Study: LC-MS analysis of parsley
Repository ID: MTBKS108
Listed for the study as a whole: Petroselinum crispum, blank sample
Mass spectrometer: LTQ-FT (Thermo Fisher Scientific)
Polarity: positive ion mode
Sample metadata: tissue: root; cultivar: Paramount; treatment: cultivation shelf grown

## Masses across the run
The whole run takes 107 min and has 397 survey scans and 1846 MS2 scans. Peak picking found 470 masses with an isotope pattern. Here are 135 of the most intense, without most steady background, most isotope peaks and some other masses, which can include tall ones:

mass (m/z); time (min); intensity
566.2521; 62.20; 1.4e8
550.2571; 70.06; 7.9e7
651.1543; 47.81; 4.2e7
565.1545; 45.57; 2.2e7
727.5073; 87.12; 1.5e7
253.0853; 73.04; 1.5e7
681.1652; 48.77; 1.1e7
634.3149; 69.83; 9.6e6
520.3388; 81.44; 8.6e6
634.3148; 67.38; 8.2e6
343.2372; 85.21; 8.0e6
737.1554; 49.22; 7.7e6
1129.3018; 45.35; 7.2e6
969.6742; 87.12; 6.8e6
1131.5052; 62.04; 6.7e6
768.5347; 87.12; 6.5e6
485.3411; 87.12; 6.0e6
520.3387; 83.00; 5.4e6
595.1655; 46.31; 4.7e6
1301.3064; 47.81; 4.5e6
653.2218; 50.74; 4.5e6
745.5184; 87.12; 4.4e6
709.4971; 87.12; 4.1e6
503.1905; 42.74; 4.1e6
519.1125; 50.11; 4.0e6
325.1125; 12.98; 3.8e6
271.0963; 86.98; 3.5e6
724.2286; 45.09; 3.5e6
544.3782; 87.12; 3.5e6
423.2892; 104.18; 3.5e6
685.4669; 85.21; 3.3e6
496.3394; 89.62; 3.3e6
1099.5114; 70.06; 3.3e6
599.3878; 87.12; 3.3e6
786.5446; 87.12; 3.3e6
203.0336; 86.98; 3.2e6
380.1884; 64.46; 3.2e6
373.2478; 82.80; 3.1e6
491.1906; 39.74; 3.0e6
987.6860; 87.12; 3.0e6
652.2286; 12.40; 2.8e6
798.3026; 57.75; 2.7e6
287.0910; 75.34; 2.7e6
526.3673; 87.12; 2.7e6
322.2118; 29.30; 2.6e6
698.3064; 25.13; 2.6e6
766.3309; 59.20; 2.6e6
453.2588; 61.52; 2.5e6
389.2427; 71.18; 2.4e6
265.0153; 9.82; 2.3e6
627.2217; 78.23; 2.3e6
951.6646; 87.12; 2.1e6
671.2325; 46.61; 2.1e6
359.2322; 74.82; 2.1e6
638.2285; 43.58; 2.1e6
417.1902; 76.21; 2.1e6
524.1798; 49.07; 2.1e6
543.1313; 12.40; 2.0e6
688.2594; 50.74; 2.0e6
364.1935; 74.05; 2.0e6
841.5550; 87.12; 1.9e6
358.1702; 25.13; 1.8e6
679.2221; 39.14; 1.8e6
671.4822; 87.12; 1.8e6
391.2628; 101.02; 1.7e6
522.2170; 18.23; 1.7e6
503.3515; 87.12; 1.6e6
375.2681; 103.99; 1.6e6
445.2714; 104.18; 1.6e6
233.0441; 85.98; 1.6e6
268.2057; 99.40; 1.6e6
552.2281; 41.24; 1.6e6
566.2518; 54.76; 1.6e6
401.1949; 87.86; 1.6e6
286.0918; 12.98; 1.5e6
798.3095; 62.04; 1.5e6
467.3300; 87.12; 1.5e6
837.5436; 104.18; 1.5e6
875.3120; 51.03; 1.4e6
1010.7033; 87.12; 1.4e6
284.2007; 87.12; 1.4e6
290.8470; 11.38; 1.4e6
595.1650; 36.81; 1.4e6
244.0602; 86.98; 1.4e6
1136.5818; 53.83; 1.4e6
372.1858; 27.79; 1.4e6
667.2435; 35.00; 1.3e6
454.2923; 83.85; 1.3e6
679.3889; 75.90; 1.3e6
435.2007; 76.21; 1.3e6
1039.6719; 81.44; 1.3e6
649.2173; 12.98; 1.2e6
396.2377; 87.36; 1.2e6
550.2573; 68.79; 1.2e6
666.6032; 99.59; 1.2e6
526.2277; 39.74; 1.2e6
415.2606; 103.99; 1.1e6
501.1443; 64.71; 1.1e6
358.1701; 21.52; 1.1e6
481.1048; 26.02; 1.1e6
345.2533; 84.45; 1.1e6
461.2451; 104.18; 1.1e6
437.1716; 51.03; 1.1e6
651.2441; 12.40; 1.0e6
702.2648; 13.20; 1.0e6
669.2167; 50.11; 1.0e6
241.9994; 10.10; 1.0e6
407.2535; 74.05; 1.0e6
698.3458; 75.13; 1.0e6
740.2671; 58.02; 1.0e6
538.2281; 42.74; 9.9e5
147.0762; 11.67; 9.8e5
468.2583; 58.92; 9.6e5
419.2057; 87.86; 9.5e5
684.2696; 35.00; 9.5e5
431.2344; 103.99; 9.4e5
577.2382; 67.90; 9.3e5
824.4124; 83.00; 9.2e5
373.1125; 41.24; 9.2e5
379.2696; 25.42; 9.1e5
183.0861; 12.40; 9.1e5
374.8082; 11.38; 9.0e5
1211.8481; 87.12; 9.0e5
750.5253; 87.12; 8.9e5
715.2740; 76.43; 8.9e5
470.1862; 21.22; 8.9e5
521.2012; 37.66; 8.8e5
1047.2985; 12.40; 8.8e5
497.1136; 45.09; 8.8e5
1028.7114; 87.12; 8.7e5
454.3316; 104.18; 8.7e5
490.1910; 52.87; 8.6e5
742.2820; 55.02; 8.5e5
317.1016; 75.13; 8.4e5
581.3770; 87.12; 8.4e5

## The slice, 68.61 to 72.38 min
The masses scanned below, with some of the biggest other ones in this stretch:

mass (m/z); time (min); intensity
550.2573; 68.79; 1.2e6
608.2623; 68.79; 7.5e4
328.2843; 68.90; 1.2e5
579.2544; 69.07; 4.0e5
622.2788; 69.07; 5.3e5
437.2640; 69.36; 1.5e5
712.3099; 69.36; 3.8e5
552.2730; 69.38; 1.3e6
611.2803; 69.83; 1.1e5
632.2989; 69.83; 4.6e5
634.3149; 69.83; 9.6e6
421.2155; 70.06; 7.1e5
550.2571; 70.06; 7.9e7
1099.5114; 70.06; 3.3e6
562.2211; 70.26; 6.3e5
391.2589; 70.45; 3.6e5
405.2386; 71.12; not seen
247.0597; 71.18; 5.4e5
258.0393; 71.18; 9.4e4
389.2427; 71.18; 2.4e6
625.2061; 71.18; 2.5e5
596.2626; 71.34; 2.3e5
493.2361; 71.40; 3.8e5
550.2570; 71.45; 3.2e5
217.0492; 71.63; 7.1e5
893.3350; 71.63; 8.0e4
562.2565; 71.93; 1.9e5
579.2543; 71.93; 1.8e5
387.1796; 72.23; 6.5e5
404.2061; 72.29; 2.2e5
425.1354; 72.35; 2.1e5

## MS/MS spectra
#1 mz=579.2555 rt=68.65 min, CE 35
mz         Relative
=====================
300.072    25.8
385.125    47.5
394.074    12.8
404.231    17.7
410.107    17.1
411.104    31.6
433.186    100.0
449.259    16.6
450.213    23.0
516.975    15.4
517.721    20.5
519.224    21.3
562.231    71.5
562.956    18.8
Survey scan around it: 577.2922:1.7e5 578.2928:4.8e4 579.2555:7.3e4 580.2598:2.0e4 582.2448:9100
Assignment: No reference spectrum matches. Ranked ion formulas (unconfirmed): C28H39N2O11+, score 0.31. Precursor loses NH3 to 562.231, C5H7NO3 to 450.213.

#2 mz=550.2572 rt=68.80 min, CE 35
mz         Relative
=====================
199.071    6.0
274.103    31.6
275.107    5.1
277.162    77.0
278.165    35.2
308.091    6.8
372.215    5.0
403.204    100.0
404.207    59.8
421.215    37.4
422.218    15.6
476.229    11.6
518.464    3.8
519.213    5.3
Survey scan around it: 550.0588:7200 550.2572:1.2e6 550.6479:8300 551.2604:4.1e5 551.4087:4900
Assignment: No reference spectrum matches. Ranked ion formulas (unconfirmed): C27H40N3O7S+, score 0.33. Precursor loses C5H7NO3 to 421.215.

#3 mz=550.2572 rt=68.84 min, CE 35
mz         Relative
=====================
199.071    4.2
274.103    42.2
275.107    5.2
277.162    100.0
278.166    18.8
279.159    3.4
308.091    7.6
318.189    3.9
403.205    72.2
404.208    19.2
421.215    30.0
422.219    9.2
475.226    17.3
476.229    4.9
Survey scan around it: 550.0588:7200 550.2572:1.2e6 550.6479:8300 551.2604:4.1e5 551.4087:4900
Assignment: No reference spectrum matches. Ranked ion formulas (unconfirmed): C27H40N3O7S+, score 0.27. Precursor loses C2H5NO2 to 475.226, C5H7NO3 to 421.215.

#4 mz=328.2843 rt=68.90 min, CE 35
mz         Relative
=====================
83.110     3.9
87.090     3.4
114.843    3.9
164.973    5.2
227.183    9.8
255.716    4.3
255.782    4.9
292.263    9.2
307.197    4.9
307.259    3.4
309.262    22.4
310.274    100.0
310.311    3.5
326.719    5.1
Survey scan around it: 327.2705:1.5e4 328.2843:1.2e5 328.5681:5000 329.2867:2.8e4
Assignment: Composition C19H38NO3+; not identified further. (p = 0.96).
Peaks:
  m/z 310.274 C19H36NO2+ (loss of H2O)
  m/z 292.263 C19H34NO+ (loss of 2 H2O)

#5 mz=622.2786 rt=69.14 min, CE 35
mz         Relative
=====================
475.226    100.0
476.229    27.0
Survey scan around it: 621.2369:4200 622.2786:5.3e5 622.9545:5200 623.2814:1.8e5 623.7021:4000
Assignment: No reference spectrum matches. Ranked ion formulas (unconfirmed): C30H44N3O9S+, score 0.26.

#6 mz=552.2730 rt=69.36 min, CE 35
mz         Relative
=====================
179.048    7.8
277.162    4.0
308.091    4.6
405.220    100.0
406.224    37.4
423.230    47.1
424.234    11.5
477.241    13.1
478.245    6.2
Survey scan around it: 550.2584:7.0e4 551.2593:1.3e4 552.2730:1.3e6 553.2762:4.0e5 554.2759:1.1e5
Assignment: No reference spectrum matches. Ranked ion formulas (unconfirmed): C27H42N3O7S+, score 0.30. Precursor loses C2H5NO2 to 477.241, C5H7NO3 to 423.230.

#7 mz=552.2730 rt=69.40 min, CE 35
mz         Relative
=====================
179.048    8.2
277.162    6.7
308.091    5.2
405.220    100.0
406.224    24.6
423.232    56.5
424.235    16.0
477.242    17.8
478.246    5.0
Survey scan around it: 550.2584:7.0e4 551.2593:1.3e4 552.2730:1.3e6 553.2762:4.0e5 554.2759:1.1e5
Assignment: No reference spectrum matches. Ranked ion formulas (unconfirmed): C27H42N3O7S+, score 0.24. Precursor loses C2H5NO2 to 477.242, C5H7NO3 to 423.232.

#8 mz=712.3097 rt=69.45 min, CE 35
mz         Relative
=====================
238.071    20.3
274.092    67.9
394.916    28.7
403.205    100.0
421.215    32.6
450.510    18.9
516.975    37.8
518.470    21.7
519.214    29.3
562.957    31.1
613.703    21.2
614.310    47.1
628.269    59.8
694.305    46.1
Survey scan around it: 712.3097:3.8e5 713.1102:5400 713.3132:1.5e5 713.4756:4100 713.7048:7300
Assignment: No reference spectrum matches. Ranked ion formulas (unconfirmed): C39H47NNaO10+, score 0.16.

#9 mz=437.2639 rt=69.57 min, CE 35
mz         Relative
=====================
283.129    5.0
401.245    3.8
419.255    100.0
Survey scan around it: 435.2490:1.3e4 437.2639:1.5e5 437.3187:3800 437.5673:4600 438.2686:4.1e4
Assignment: Best formula C23H36N2O6 as [M+H]+; not identified further.
Peaks:
  m/z 419.255 C23H35N2O5+ (loss of H2O)
  m/z 283.129 C13H19N2O5+

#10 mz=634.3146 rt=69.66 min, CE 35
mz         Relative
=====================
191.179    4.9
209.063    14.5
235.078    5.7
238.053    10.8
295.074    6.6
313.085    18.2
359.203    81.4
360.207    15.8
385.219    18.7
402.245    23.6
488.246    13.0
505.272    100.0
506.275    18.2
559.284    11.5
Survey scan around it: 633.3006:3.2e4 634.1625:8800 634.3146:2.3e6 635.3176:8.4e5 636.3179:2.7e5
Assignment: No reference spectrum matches. Ranked ion formulas (unconfirmed): C32H48N3O8S+, score 0.22. Precursor loses C2H5NO2 to 559.284, C5H7NO3 to 505.272.

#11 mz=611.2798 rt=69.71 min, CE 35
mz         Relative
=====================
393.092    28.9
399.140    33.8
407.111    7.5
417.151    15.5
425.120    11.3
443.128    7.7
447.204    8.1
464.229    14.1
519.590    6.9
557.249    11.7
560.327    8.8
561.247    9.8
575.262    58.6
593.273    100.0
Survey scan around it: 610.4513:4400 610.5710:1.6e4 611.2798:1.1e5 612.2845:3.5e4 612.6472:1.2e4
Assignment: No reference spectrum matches. Ranked ion formulas (unconfirmed): C29H43N2O12+, score 0.58. The first would be C29H42N2O12 as [M+H]+. Assuming C29H43N2O12+: peaks explained: 593.273 C29H41N2O11+, 575.262 C29H39N2O10+, 561.247 C28H37N2O10+, 557.249 C29H37N2O9+, 464.229 C24H34NO8+, 443.128 C18H23N2O11+, 425.120 C18H21N2O10+, 417.151 C17H25N2O10+, 399.140 C17H23N2O9+, 393.092 C17H17N2O9+. Precursor loses 3 H2O to 557.249.

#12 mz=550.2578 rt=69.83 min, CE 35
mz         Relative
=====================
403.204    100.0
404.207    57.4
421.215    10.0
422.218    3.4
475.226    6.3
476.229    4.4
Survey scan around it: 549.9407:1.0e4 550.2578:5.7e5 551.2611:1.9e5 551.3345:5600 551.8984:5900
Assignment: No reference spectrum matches. Ranked ion formulas (unconfirmed): C27H40N3O7S+, score 0.47. Precursor loses C5H7NO3 to 421.215.

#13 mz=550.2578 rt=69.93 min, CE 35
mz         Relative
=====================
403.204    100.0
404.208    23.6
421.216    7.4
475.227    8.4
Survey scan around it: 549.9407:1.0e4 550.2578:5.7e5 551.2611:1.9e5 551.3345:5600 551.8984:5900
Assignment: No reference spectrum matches. Ranked ion formulas (unconfirmed): C27H40N3O7S+, score 0.34.

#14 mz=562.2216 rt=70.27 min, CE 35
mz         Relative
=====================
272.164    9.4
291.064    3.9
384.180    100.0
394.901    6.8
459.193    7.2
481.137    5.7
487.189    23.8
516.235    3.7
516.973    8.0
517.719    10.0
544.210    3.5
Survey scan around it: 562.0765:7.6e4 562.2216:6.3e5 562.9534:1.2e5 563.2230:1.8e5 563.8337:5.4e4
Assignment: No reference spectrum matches. Ranked ion formulas (unconfirmed): C28H37NO9P+, score 0.33. Precursor loses C2H5NO2 to 487.189.

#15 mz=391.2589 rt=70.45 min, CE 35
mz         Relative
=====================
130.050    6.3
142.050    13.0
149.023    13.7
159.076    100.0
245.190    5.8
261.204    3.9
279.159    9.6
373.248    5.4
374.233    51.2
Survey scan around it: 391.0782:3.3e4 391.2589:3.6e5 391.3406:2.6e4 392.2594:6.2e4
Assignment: Tentative composition C22H35N2O4+. (p = 0.69).
Peaks:
  m/z 374.233 C22H32NO4+ (loss of NH3)
  m/z 373.248 C22H33N2O3+ (loss of H2O)
  m/z 279.159 C16H23O4+
  m/z 245.190 C17H25O+
  m/z 159.076 C6H11N2O3+
  m/z 149.023 C8H5O3+
  m/z 142.050 C6H8NO3+
  m/z 130.050 C5H8NO3+

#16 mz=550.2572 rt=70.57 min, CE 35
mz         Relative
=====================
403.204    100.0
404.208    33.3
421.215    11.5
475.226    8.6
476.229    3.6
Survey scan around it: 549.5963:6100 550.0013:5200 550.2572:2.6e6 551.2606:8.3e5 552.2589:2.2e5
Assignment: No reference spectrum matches. Ranked ion formulas (unconfirmed): C27H40N3O7S+, score 0.39. Precursor loses C5H7NO3 to 421.215.

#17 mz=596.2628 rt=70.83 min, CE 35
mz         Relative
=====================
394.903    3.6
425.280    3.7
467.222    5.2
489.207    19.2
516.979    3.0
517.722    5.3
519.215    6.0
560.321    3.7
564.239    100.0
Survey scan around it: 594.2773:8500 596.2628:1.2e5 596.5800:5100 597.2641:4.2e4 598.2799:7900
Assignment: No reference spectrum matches. Ranked ion formulas (unconfirmed): C36H38NO7+, score 0.33. Precursor loses CH4O to 564.239.

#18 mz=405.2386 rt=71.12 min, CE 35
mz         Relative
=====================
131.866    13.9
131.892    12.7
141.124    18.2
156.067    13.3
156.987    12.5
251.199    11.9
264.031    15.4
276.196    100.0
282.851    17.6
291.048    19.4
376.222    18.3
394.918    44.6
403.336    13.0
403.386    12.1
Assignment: Tentative composition C22H33N2O5+. Much of the strong signal is not assigned to this ion.

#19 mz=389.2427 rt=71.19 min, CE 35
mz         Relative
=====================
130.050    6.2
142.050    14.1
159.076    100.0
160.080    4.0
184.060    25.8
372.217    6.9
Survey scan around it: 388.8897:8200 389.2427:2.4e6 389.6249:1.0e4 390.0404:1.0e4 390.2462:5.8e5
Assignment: C22H33N2O4+ fits the precursor's mass; [M+H]+ of C22H32N2O4. Structure not assigned.
Peaks:
  m/z 372.217 C22H30NO4+ (loss of NH3)
  m/z 184.060 C8H10NO4+
  m/z 159.076 C6H11N2O3+
  m/z 142.050 C6H8NO3+
  m/z 130.050 C5H8NO3+

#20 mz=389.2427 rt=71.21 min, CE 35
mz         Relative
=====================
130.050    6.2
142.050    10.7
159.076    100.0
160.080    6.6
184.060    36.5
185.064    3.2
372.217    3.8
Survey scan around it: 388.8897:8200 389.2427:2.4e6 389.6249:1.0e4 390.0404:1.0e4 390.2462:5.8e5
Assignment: Level 4: C22H32N2O4 | [M+H]+.
Peaks:
  m/z 184.060 C8H10NO4+
  m/z 159.076 C6H11N2O3+
  m/z 142.050 C6H8NO3+
  m/z 130.050 C5H8NO3+

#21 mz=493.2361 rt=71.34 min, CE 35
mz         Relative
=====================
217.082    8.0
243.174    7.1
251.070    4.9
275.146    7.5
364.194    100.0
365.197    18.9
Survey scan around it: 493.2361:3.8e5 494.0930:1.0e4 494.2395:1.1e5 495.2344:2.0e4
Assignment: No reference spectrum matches. Ranked ion formulas (unconfirmed): C25H37N2O6S+, score 0.74. The first would be C25H36N2O6S as [M+H]+. Assuming C25H37N2O6S+: peaks explained: 364.194 C20H30NO3S+, 275.146 C17H23OS+, 243.174 C17H23O+, 217.082 C8H13N2O5+. Precursor loses C5H7NO3 to 364.194.

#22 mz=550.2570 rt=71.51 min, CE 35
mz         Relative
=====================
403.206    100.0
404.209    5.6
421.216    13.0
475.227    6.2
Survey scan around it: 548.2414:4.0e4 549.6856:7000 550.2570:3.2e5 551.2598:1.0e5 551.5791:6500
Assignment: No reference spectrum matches. Ranked ion formulas (unconfirmed): C27H40N3O7S+, score 0.26. Precursor loses C5H7NO3 to 421.216.

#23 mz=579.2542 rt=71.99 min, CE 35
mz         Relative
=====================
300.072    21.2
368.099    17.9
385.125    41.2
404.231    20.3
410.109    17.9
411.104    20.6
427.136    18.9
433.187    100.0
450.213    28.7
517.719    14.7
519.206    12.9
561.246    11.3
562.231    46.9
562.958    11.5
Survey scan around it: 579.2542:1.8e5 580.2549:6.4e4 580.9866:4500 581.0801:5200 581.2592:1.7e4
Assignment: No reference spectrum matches. Ranked ion formulas (unconfirmed): C28H39N2O11+, score 0.76. Assuming C28H39N2O11+: peaks explained: 562.231 C28H36NO11+, 561.246 C28H37N2O10+, 450.213 C23H32NO8+, 433.187 C23H29O8+, 427.136 C18H23N2O10+, 411.104 C17H19N2O10+, 410.109 C18H20NO10+, 385.125 C16H21N2O9+, 368.099 C16H18NO9+, 300.072 C12H14NO8+. Precursor loses H2O to 561.246, C5H7NO3 to 450.213.

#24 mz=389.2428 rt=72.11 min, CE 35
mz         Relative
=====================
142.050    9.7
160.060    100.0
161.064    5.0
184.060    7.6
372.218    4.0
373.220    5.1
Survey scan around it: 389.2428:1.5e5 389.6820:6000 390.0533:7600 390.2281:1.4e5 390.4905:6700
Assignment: Level 4: C22H32N2O4 | [M+H]+.
Peaks:
  m/z 372.218 C22H30NO4+ (loss of NH3)
  m/z 184.060 C8H10NO4+
  m/z 160.060 C6H10NO4+
  m/z 142.050 C6H8NO3+

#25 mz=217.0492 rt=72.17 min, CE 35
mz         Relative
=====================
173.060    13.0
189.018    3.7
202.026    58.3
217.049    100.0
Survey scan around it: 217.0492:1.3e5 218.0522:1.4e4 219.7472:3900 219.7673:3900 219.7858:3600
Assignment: [M+H]+ of C12H8O4; a weak lead is Isobergaptene, COc1cc2occc2c2oc(=O)ccc12 or something close to it. (p = 0.67). Likely class: Coumarins and derivatives.
Peaks:
  m/z 217.049 C12H9O4+ (precursor)
  m/z 202.026 C11H6O4+•
  m/z 173.060 C11H9O2+ (loss of CO2)

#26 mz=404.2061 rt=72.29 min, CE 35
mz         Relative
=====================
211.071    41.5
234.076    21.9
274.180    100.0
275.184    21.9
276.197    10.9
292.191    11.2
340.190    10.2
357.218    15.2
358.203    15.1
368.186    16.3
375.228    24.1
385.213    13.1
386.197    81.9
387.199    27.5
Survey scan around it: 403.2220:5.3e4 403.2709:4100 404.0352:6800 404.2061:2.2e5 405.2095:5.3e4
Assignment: Composition C22H30NO6+; not identified further. (p = 0.97).
Peaks:
  m/z 386.197 C22H28NO5+ (loss of H2O)
  m/z 368.186 C22H26NO4+ (loss of 2 H2O)
  m/z 358.203 C21H28NO4+ (loss of CH2O2)
  m/z 340.190 C21H26NO3+ (loss of CH2O2 + H2O)
  m/z 292.191 C17H26NO3+
  m/z 276.197 C17H26NO2+
  m/z 274.180 C17H24NO2+
  m/z 234.076 C12H12NO4+

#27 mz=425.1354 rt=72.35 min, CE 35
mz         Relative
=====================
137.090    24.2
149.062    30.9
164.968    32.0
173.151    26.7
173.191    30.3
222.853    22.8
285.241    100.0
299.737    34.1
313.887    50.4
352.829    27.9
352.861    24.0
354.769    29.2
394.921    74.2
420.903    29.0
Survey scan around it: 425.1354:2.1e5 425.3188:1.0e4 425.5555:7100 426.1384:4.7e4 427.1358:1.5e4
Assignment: Composition C22H26KO6+; not identified further. Another ion of the same compound would help confirm this. Much of the strong signal is not assigned to this ion.

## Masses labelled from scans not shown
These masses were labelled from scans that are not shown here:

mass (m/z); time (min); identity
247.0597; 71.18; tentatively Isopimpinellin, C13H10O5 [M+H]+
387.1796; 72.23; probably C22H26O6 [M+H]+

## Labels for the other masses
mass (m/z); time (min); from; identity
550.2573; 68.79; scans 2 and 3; not assigned
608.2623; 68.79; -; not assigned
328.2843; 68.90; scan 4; C19H38NO3+
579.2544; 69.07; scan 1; not assigned
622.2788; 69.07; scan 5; not assigned
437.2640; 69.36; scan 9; probably C23H36N2O6 [M+H]+
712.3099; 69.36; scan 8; not assigned
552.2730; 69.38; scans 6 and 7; not assigned
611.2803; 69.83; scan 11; not assigned
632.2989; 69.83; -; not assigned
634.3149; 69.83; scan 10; not assigned
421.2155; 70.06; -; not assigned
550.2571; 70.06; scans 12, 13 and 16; not assigned
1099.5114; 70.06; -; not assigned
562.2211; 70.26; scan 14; not assigned
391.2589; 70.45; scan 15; tentatively C22H35N2O4+
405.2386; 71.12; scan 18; tentatively C22H33N2O5+ (the spectrum may be mixed) (not in the survey scan, so doubtful)
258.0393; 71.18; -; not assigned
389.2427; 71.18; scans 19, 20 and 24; probably C22H32N2O4 [M+H]+
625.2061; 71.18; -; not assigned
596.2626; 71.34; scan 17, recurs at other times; not assigned (perhaps background, or a peak's tail)
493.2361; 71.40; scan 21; not assigned
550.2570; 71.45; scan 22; not assigned
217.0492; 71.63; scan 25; tentatively Isobergaptene or an isomer, C12H8O4 [M+H]+
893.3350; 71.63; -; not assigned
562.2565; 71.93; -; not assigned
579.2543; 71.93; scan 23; not assigned
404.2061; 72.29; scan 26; C22H30NO6+
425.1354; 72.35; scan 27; probably C22H26KO6+ (the spectrum may be mixed)